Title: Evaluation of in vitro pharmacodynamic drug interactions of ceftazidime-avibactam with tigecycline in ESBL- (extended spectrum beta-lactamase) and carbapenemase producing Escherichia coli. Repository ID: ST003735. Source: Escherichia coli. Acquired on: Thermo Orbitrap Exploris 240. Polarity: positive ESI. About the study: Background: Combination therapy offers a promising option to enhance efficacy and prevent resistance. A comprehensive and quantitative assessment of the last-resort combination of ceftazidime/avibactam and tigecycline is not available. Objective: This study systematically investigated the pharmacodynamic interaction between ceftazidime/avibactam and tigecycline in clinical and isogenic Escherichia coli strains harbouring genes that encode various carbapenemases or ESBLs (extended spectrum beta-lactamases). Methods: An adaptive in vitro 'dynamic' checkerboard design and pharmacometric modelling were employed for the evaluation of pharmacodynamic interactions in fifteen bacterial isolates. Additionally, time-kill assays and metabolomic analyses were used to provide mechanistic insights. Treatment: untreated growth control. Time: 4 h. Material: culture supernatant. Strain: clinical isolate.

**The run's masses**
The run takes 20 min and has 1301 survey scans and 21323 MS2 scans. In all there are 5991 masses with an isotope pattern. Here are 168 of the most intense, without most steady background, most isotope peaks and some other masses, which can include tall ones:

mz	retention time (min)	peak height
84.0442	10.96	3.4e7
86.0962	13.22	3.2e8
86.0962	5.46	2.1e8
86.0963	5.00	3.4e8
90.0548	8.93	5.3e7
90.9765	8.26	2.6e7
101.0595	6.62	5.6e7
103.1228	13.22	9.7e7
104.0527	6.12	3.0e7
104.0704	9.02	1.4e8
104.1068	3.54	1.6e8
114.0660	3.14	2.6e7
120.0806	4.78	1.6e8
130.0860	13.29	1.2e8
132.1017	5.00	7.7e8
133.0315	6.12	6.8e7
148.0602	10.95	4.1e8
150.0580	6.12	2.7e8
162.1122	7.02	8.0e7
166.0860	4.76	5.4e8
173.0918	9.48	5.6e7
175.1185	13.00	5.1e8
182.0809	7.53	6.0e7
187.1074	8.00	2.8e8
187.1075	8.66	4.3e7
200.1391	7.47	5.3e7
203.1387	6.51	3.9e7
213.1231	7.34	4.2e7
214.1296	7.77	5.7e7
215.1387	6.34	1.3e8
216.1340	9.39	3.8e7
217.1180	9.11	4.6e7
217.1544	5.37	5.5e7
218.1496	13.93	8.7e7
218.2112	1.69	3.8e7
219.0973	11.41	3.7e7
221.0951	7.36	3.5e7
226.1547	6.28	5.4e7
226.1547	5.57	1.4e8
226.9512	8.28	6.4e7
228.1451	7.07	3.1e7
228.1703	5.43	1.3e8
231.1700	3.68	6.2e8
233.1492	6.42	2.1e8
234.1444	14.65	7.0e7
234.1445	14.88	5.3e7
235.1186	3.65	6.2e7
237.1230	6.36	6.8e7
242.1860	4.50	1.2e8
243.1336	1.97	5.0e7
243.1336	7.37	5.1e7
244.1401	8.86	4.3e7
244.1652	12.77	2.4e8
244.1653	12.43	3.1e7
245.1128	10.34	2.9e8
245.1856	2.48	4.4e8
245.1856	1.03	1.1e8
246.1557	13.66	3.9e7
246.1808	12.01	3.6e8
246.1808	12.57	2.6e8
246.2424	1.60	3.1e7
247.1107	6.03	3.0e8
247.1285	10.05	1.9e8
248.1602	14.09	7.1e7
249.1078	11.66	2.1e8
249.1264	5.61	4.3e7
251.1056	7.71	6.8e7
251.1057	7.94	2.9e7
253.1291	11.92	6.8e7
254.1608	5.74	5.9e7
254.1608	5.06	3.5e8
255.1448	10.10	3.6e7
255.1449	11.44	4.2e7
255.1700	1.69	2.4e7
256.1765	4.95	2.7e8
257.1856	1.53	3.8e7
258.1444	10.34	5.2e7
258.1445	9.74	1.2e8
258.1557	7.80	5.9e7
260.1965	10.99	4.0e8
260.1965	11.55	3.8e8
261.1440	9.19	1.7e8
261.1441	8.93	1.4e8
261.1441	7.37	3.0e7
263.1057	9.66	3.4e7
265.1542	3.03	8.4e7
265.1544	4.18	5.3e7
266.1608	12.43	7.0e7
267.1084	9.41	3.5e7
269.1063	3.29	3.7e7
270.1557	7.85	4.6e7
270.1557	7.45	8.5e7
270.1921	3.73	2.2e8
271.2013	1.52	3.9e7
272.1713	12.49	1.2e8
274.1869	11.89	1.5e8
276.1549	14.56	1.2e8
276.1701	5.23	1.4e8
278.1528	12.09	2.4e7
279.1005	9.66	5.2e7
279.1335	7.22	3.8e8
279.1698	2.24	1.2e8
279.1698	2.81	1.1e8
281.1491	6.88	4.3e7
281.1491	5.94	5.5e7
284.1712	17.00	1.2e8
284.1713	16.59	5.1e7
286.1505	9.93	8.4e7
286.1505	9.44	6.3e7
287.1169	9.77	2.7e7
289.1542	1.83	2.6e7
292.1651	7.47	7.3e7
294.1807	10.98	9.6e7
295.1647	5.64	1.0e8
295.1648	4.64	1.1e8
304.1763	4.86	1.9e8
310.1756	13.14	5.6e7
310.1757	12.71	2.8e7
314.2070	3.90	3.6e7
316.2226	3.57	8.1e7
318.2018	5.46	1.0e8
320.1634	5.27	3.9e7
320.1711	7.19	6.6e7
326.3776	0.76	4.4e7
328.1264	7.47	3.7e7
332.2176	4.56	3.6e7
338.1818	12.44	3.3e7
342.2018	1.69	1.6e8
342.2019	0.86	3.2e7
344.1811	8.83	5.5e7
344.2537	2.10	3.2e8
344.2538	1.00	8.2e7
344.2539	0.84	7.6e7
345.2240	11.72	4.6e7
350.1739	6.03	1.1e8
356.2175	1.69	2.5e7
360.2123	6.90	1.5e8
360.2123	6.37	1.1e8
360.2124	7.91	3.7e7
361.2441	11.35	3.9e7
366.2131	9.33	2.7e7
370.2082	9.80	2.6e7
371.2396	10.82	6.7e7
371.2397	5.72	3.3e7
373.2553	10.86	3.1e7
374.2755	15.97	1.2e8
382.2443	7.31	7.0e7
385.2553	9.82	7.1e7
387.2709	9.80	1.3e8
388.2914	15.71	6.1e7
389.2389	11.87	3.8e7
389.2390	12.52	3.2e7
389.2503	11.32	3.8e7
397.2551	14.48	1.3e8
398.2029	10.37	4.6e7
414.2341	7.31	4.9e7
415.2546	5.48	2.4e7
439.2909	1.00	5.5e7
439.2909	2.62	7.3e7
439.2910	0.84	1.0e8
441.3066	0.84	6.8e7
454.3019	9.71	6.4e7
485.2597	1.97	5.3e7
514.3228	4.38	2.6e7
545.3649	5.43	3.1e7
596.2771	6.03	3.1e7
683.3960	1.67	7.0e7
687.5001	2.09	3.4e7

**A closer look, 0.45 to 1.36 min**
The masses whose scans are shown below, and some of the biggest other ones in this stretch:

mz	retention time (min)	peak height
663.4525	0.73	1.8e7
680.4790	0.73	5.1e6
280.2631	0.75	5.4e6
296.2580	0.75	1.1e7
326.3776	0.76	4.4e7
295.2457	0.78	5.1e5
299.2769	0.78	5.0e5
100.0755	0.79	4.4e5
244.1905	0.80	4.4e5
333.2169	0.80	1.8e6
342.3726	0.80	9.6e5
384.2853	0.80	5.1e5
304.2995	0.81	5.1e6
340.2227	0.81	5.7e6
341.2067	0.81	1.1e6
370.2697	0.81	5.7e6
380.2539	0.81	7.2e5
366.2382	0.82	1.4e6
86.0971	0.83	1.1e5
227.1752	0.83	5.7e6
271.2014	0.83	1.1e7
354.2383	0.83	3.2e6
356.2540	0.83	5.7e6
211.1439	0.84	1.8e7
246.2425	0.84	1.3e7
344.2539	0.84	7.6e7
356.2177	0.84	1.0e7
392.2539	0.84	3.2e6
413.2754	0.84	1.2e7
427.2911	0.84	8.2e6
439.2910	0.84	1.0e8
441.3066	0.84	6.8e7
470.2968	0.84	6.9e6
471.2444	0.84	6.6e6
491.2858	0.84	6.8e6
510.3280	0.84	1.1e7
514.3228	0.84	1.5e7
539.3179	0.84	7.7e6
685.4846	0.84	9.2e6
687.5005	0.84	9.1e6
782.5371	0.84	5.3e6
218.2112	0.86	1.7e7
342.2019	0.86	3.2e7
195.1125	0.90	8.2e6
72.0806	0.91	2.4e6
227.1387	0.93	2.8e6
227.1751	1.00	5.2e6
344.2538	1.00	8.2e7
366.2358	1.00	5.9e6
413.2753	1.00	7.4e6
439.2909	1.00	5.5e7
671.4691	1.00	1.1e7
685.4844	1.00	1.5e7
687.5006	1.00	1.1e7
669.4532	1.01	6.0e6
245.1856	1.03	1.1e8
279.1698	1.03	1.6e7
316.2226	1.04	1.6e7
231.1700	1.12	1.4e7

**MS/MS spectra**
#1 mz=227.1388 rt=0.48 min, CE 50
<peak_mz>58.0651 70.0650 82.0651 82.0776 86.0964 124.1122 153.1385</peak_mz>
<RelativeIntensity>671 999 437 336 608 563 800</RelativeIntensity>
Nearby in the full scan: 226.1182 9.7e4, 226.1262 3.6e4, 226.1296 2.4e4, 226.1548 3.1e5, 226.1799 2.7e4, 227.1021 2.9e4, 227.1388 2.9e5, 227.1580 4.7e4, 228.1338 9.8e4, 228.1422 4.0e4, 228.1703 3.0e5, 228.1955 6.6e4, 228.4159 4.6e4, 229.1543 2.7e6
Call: C11H19N2O3+; most likely C11H18N2O3 as [M+H]+. No structure assigned.
Peak assignments:
58.0651 = C3H8N+
70.0650 = C4H8N+
82.0651 = C5H8N+
86.0964 = C5H12N+
124.1122 = C8H14N+
153.1385 = C9H17N2+ (loss of C2H2O3)

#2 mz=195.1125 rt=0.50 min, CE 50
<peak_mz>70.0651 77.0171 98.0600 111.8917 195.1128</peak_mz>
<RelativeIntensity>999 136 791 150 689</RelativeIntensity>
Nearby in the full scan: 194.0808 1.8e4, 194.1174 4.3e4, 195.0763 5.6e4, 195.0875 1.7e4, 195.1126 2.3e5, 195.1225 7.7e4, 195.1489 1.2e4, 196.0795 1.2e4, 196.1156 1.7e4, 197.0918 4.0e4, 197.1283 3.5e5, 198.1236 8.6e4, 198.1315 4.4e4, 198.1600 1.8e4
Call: The ion is C10H15N2O2+.
Peak assignments:
70.0651 = C4H8N+
98.0600 = C5H8NO+ (loss of C5H7NO)
195.1128 = C10H15N2O2+ (precursor)

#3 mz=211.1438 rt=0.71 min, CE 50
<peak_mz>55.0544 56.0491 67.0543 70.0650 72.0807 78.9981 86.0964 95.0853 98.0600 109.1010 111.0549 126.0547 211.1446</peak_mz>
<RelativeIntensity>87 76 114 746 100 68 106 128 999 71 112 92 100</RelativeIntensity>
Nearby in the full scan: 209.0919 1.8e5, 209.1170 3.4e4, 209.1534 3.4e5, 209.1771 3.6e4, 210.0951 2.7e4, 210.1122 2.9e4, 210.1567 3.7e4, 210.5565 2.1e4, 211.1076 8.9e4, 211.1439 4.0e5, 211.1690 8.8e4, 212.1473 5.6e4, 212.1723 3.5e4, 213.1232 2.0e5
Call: The ion is C11H19N2O2+. Class: Carboxylic acids and derivatives.
Peak assignments:
55.0544 = C4H7+
56.0491 = C3H6N+
67.0543 = C5H7+
70.0650 = C4H8N+
72.0807 = C4H10N+
86.0964 = C5H12N+
95.0853 = C7H11+
98.0600 = C5H8NO+
109.1010 = C8H13+
111.0549 = C5H7N2O+
126.0547 = C6H8NO2+ (loss of C5H11N)
211.1446 = C11H19N2O2+ (precursor)

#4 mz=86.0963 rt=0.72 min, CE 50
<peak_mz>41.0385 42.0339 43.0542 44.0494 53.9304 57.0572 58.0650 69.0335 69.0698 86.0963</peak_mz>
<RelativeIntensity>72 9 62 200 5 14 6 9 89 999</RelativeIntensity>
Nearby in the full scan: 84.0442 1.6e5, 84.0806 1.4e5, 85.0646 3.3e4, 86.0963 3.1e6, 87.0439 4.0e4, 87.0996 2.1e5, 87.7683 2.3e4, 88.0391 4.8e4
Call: The ion is C5H12N+. Possibly formed in the source.
Peak assignments:
41.0385 = C3H5+ (loss of C2H7N)
42.0339 = C2H4N+ (loss of C3H8)
43.0542 = C3H7+ (loss of C2H5N)
44.0494 = C2H6N+ (loss of C3H6)
69.0698 = C5H9+ (loss of NH3)
86.0963 = C5H12N+ (precursor)

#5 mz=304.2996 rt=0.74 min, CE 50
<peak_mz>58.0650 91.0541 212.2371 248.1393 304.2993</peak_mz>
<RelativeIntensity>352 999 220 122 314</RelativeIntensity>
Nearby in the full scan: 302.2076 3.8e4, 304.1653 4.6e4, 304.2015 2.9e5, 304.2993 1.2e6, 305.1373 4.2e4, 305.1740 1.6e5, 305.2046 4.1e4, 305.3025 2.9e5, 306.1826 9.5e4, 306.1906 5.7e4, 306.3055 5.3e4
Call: The ion is C21H38N+. Class: Benzene and substituted derivatives.
Peak assignments:
58.0650 = C3H8N+
91.0541 = C7H7+
212.2371 = C14H30N+ (loss of C7H8)
304.2993 = C21H38N+ (precursor)

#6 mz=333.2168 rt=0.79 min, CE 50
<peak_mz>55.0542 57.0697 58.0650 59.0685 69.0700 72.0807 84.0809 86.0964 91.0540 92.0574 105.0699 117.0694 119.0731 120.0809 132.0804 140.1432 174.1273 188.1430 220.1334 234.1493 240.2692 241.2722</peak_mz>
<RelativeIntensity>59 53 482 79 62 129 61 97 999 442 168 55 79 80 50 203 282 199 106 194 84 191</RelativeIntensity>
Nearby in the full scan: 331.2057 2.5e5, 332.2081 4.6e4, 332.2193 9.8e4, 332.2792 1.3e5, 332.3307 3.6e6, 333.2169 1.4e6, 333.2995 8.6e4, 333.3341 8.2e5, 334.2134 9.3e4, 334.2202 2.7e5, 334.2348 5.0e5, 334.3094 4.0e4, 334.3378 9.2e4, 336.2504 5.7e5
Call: Best ion formula, uncertain: C19H29N2O3+.
Peak assignments:
55.0542 = C4H7+
57.0697 = C4H9+
58.0650 = C3H8N+
69.0700 = C5H9+
72.0807 = C4H10N+
84.0809 = C5H10N+
86.0964 = C5H12N+
91.0540 = C7H7+
105.0699 = C8H9+
117.0694 = C9H9+
120.0809 = C8H10N+
132.0804 = C9H10N+
140.1432 = C9H18N+
174.1273 = C12H16N+
188.1430 = C13H18N+
220.1334 = C13H18NO2+
234.1493 = C14H20NO2+ (loss of C5H9NO)

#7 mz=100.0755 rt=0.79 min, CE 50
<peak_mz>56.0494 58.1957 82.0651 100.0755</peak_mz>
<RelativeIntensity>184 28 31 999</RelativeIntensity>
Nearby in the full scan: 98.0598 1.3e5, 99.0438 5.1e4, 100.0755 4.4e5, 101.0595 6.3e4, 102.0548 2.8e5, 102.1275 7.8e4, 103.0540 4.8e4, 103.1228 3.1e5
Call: The ion is C5H10NO+.
Peak assignments:
56.0494 = C3H6N+ (loss of C2H4O)
82.0651 = C5H8N+ (loss of H2O)
100.0755 = C5H10NO+ (precursor)

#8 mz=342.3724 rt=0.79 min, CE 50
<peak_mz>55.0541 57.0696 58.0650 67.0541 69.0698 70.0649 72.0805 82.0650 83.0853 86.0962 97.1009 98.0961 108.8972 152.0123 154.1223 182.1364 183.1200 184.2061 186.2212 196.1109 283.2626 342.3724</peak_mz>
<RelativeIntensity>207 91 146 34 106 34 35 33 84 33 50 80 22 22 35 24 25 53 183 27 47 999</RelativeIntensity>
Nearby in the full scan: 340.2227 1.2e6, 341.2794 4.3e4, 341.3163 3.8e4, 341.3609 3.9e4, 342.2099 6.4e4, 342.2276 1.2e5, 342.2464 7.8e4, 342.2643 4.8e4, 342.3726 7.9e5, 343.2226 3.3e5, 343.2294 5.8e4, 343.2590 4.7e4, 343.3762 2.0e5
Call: A weak lead: SPB 22:0;O, C22H47NO, [M+H]+.
Peak assignments:
55.0541 = C4H7+
57.0696 = C4H9+
58.0650 = C3H8N+
67.0541 = C5H7+
69.0698 = C5H9+
70.0649 = C4H8N+
72.0805 = C4H10N+
83.0853 = C6H11+
86.0962 = C5H12N+
97.1009 = C7H13+
98.0961 = C6H12N+
184.2061 = C12H26N+
186.2212 = C12H28N+
342.3724 = C22H48NO+ (precursor)

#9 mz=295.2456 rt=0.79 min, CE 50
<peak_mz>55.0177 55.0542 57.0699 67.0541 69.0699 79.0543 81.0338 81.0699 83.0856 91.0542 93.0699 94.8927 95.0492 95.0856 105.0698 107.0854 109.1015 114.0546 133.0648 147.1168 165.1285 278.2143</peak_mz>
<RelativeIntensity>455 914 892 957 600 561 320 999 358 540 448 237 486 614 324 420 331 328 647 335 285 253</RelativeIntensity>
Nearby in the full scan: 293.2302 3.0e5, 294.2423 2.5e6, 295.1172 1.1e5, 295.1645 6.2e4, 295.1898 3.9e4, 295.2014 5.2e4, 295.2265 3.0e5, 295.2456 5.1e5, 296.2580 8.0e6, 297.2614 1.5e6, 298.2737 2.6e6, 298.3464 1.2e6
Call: The ion is C18H32NO2+. What was isolated is the M+1 isotope of that ion. The spectrum may be mixed.

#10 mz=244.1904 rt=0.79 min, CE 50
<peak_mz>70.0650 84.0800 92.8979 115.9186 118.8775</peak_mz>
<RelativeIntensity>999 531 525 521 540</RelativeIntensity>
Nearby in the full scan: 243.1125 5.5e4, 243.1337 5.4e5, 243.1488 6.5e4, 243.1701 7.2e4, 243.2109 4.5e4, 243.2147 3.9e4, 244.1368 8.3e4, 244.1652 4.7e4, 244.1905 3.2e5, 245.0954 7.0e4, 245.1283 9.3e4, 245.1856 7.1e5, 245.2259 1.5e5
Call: The ion is C13H26NO3+. Much of the strong signal is not assigned to this ion.

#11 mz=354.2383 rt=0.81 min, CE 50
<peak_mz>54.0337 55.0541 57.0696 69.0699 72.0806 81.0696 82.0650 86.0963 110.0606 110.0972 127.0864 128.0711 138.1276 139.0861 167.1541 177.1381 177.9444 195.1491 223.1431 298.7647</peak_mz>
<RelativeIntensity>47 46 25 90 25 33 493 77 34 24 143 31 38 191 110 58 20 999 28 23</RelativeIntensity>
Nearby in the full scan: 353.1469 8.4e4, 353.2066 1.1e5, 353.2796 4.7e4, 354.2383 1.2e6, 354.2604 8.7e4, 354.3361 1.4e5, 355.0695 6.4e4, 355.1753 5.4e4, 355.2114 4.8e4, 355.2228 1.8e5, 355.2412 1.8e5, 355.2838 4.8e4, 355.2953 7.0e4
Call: C18H32N3O4+; most likely C18H31N3O4 as [M+H]+. No structure assigned.
Peak assignments:
54.0337 = C3H4N+
55.0541 = C4H7+
69.0699 = C5H9+
82.0650 = C5H8N+
86.0963 = C5H12N+
127.0864 = C6H11N2O+
139.0861 = C7H11N2O+
167.1541 = C10H19N2+
177.1381 = C11H17N2+
195.1491 = C11H19N2O+

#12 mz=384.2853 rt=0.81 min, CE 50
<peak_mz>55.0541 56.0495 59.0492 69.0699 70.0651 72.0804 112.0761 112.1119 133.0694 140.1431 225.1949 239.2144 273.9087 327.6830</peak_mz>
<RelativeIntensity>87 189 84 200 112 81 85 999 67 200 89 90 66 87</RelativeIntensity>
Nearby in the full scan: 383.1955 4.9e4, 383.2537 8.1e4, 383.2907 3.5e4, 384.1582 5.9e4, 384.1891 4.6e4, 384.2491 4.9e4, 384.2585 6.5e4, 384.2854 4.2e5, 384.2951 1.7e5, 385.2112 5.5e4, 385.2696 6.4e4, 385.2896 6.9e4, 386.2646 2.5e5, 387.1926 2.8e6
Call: C20H38N3O4+; most likely C20H37N3O4 as [M+H]+. No structure assigned.
Peak assignments:
55.0541 = C4H7+
56.0495 = C3H6N+
59.0492 = C3H7O+
69.0699 = C5H9+
70.0651 = C4H8N+
72.0804 = C4H10N+
112.0761 = C6H10NO+
112.1119 = C7H14N+
140.1431 = C9H18N+

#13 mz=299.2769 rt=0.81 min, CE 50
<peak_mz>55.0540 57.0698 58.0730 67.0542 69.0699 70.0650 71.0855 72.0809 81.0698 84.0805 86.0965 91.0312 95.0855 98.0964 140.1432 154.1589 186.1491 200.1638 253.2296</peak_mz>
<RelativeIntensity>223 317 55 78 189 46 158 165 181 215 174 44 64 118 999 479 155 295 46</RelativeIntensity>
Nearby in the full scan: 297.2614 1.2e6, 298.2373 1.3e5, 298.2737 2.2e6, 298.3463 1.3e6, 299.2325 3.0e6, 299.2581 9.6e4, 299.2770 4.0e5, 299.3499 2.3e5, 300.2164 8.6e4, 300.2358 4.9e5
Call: The ion is C18H36NO2+. What was isolated is the M+1 isotope of that ion. The spectrum may be mixed.

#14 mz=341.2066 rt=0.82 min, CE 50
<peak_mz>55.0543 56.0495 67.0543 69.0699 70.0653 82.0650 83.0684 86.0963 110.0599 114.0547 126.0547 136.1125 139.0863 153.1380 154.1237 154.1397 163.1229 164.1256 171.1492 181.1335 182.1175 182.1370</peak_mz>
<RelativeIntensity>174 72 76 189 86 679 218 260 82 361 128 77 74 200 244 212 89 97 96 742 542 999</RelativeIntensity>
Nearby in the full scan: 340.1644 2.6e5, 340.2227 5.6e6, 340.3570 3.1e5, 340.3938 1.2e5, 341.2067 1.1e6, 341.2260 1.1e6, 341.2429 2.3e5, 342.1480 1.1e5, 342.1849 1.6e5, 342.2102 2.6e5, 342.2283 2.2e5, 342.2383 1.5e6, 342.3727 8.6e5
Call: Best ion formula, uncertain: C17H29N2O5+. Another ion of the same compound would help confirm this. The spectrum may be mixed.
Peak assignments:
55.0543 = C4H7+
56.0495 = C3H6N+
67.0543 = C5H7+
69.0699 = C5H9+
70.0653 = C4H8N+
82.0650 = C5H8N+
86.0963 = C5H12N+
110.0599 = C6H8NO+
114.0547 = C5H8NO2+
126.0547 = C6H8NO2+
136.1125 = C9H14N+
139.0863 = C7H11N2O+
153.1380 = C9H17N2+
163.1229 = C10H15N2+
171.1492 = C9H19N2O+
181.1335 = C10H17N2O+
182.1175 = C10H16NO2+

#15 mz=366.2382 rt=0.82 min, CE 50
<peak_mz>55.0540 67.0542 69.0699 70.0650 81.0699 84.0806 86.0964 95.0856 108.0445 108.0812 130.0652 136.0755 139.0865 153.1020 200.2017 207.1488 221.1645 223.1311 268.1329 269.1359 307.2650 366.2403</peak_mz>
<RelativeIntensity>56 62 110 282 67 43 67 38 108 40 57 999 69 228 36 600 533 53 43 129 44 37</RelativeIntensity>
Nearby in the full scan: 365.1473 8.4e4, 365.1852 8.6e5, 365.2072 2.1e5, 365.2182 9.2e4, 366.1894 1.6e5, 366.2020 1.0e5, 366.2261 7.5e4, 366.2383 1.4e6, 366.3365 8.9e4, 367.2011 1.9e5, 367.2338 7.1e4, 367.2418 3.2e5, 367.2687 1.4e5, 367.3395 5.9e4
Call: Best ion formula, uncertain: C19H32N3O4+. Another ion of the same compound would help confirm this.
Peak assignments:
55.0540 = C4H7+
67.0542 = C5H7+
69.0699 = C5H9+
70.0650 = C4H8N+
81.0699 = C6H9+
84.0806 = C5H10N+
86.0964 = C5H12N+
108.0445 = C6H6NO+
108.0812 = C7H10N+
130.0652 = C9H8N+
136.0755 = C8H10NO+
139.0865 = C7H11N2O+
153.1020 = C8H13N2O+
207.1488 = C12H19N2O+
221.1645 = C13H21N2O+
269.1359 = C12H19N3O4+•
366.2403 = C19H32N3O4+ (precursor)

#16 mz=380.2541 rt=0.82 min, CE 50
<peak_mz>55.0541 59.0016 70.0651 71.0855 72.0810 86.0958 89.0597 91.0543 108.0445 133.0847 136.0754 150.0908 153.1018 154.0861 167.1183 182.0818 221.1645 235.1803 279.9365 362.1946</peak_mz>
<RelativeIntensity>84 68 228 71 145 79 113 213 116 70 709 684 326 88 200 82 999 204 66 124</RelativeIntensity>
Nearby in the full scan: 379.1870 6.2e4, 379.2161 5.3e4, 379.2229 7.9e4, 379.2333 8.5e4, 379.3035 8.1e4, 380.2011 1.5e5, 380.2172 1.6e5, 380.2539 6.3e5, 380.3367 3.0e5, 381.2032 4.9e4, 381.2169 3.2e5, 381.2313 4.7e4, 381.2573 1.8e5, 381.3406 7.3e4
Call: Best ion formula, uncertain: C20H34N3O4+.
Peak assignments:
55.0541 = C4H7+
70.0651 = C4H8N+
71.0855 = C5H11+
72.0810 = C4H10N+
86.0958 = C5H12N+
91.0543 = C7H7+
108.0445 = C6H6NO+
136.0754 = C8H10NO+
150.0908 = C9H12NO+
153.1018 = C8H13N2O+
154.0861 = C8H12NO2+
167.1183 = C9H15N2O+
182.0818 = C9H12NO3+
221.1645 = C13H21N2O+
235.1803 = C14H23N2O+

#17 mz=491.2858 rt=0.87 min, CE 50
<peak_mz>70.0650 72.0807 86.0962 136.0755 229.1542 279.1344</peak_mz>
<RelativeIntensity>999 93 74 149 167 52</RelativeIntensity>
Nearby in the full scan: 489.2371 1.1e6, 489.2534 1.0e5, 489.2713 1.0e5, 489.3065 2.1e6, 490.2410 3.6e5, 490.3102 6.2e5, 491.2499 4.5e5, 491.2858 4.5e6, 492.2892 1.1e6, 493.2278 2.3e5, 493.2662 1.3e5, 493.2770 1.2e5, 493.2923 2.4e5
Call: C25H39N4O6+; most likely C25H38N4O6 as [M+H]+. No structure assigned.
Peak assignments:
70.0650 = C4H8N+
72.0807 = C4H10N+
86.0962 = C5H12N+
136.0755 = C8H10NO+
229.1542 = C11H21N2O3+
279.1344 = C14H19N2O4+
Possible structures for C25H38N4O6 [M+H]+ (probability):
tyrosyl-l-valyl-l-prolyl-l-leucine, CC(C)CC(NC(=O)C1CCCN1C(=O)C(NC(=O)C(N)Cc1ccc(O)cc1)C(C)C)C(=O)O, p=18%
CCC(C)C(NC(=O)C1CCCN1C(=O)C(NC(=O)C(N)Cc1ccc(O)cc1)C(C)C)C(=O)O (in silico), p=3%
other, p=79%

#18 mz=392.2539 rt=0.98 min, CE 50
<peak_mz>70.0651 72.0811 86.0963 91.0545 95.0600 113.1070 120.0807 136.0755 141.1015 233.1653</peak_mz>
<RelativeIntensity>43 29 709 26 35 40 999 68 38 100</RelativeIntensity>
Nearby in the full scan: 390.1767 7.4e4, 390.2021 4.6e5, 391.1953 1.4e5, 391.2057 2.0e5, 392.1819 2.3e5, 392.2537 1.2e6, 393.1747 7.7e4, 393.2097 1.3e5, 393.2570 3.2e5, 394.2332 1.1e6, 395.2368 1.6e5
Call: [M+H]+ of C21H33N3O4; a weak lead is Phe-Leu-Ile, CCC(C)C(NC(=O)C(CC(C)C)NC(=O)C(N)Cc1ccccc1)C(=O)O or something close to it. Class: Polypeptides.
Peak assignments:
70.0651 = C4H8N+
86.0963 = C5H12N+
120.0807 = C8H10N+
136.0755 = C8H10NO+
233.1653 = C14H21N2O+

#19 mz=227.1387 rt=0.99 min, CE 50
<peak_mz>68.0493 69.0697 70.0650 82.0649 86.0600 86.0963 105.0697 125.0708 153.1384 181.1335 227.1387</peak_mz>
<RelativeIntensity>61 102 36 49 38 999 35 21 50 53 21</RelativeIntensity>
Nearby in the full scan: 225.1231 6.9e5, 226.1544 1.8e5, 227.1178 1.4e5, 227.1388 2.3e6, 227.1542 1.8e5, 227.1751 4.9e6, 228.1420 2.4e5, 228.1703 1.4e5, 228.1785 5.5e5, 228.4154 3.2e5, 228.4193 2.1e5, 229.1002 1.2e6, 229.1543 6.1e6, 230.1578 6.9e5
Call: C11H19N2O3+; most likely C11H18N2O3 as [M+H]+. No structure assigned. The spectrum may be mixed.
Peak assignments:
68.0493 = C4H6N+
69.0697 = C5H9+
82.0649 = C5H8N+
86.0963 = C5H12N+
153.1384 = C9H17N2+ (loss of C2H2O3)
181.1335 = C10H17N2O+ (loss of CH2O2)
227.1387 = C11H19N2O3+ (precursor)
Possible structures for C11H18N2O3 [M+H]+ (probability):
CCC(C)C1NC(=O)C2C(O)CCN2C1=O, p=8%
CCC(C)C1NC(=O)C2CCC(O)N2C1=O, p=5%
cyclo(2-Hydroxy-Pro-Leu), CC(C)CC1NC(=O)C2(O)CCCN2C1=O, p=4%
Staphyloamide A, CCC(C)C1NC(=O)C2(O)CCCN2C1=O, p=4%
CC(C)CC1NC(=O)C2C(O)CCN2C1=O, p=3%
other, p=76%

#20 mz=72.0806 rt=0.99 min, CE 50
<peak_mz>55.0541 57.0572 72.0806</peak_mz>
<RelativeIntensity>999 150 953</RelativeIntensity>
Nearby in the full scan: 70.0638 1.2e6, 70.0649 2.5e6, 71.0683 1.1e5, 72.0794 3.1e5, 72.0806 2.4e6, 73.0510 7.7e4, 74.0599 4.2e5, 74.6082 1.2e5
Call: The ion is C4H10N+. Possibly formed in the source.
Peak assignments:
55.0541 = C4H7+ (loss of NH3)
72.0806 = C4H10N+ (precursor)

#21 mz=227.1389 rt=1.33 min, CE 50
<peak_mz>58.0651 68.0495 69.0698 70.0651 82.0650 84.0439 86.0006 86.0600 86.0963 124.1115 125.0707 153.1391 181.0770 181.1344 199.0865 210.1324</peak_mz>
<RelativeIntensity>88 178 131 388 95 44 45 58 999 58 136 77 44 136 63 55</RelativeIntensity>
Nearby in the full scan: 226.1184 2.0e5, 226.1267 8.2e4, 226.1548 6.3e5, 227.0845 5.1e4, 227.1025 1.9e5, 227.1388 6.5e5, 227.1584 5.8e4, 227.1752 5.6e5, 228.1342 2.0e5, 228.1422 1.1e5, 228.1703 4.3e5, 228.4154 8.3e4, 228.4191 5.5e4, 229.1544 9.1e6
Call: C11H19N2O3+; most likely C11H18N2O3 as [M+H]+. No structure assigned. Class: Carboxylic acids and derivatives. The spectrum may be mixed.
Peak assignments:
58.0651 = C3H8N+
68.0495 = C4H6N+
69.0698 = C5H9+
70.0651 = C4H8N+
82.0650 = C5H8N+
84.0439 = C4H6NO+
86.0600 = C4H8NO+
86.0963 = C5H12N+
124.1115 = C8H14N+
125.0707 = C6H9N2O+
153.1391 = C9H17N2+ (loss of C2H2O3)
Possible structures for C11H18N2O3 [M+H]+ (probability):
CCC(C)C1NC(=O)C2C(O)CCN2C1=O, p=8%
CCC(C)C1NC(=O)C2CCC(O)N2C1=O, p=5%
cyclo(2-Hydroxy-Pro-Leu), CC(C)CC1NC(=O)C2(O)CCCN2C1=O, p=4%
Staphyloamide A, CCC(C)C1NC(=O)C2(O)CCCN2C1=O, p=4%
CC(C)CC1NC(=O)C2C(O)CCN2C1=O, p=3%
other, p=76%

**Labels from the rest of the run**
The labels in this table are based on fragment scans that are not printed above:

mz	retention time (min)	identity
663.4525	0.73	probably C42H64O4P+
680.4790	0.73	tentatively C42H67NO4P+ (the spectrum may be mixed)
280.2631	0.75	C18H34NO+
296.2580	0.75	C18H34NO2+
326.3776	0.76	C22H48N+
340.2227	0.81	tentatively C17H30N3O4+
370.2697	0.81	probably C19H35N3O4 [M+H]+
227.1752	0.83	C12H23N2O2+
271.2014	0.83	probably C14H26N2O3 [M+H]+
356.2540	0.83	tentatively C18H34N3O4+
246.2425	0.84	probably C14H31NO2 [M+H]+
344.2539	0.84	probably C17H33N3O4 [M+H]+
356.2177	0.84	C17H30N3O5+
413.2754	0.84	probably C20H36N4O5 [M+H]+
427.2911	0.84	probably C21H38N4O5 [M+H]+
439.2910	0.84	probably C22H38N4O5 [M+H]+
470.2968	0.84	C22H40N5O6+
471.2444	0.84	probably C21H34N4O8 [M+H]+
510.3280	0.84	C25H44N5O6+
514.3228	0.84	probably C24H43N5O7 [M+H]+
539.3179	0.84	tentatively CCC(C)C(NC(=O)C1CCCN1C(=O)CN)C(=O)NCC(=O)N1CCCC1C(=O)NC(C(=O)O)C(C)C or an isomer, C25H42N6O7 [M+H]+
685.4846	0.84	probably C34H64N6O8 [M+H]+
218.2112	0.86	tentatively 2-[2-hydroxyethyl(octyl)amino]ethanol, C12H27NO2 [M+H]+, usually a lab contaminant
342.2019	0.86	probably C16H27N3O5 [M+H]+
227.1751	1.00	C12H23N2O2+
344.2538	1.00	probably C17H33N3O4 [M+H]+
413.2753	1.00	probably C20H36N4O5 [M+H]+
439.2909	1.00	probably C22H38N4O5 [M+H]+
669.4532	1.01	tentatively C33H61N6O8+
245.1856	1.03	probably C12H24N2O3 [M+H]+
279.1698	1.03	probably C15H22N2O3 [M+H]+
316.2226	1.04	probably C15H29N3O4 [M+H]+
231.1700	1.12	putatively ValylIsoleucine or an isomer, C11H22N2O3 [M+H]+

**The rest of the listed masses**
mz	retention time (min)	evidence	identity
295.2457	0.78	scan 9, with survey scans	probably an isotope peak of 294.2423
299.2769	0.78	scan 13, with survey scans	probably an isotope peak of 298.2736
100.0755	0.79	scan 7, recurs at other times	C5H10NO+ (perhaps background, or a peak's tail)
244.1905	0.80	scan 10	probably C13H26NO3+ (the spectrum may be mixed)
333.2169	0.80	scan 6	tentatively C19H29N2O3+
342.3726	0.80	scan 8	tentatively SPB 22:0;O, C22H47NO [M+H]+
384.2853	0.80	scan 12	probably C20H37N3O4 [M+H]+
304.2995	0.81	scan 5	C21H38N+
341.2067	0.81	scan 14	tentatively C17H29N2O5+ (the spectrum may be mixed)
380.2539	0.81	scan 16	tentatively C20H34N3O4+
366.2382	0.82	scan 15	tentatively C19H32N3O4+
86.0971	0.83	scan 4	C5H12N+
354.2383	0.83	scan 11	probably C18H31N3O4 [M+H]+
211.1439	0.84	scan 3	C11H19N2O2+
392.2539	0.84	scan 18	tentatively Phe-Leu-Ile or an isomer, C21H33N3O4 [M+H]+
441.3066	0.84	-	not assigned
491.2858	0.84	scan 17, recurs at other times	probably C25H38N4O6 [M+H]+ (perhaps background, or a peak's tail)
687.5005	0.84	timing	probably [2M+H]+ of the molecule that gives 344.2539 (C17H33N3O4)
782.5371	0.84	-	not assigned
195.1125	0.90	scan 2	C10H15N2O2+
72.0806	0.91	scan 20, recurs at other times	C4H10N+ (perhaps background, or a peak's tail)
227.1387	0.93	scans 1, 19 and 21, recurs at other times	probably C11H18N2O3 [M+H]+ (perhaps background, or a peak's tail)
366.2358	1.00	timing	probably [M+Na]+ of the molecule that gives 344.2538 (C17H33N3O4)
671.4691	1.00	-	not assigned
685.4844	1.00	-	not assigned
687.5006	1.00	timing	probably [2M+H]+ of the molecule that gives 344.2538 (C17H33N3O4)

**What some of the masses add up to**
- At 0.84 min, 2 masses probably come from one molecule, C17H33N3O4: 344.2539 [M+H]+ and 687.5005 [2M+H]+.
- At 1.00 min, 3 masses probably come from one molecule, C17H33N3O4: 344.2538 [M+H]+, 366.2358 [M+Na]+ and 687.5006 [2M+H]+.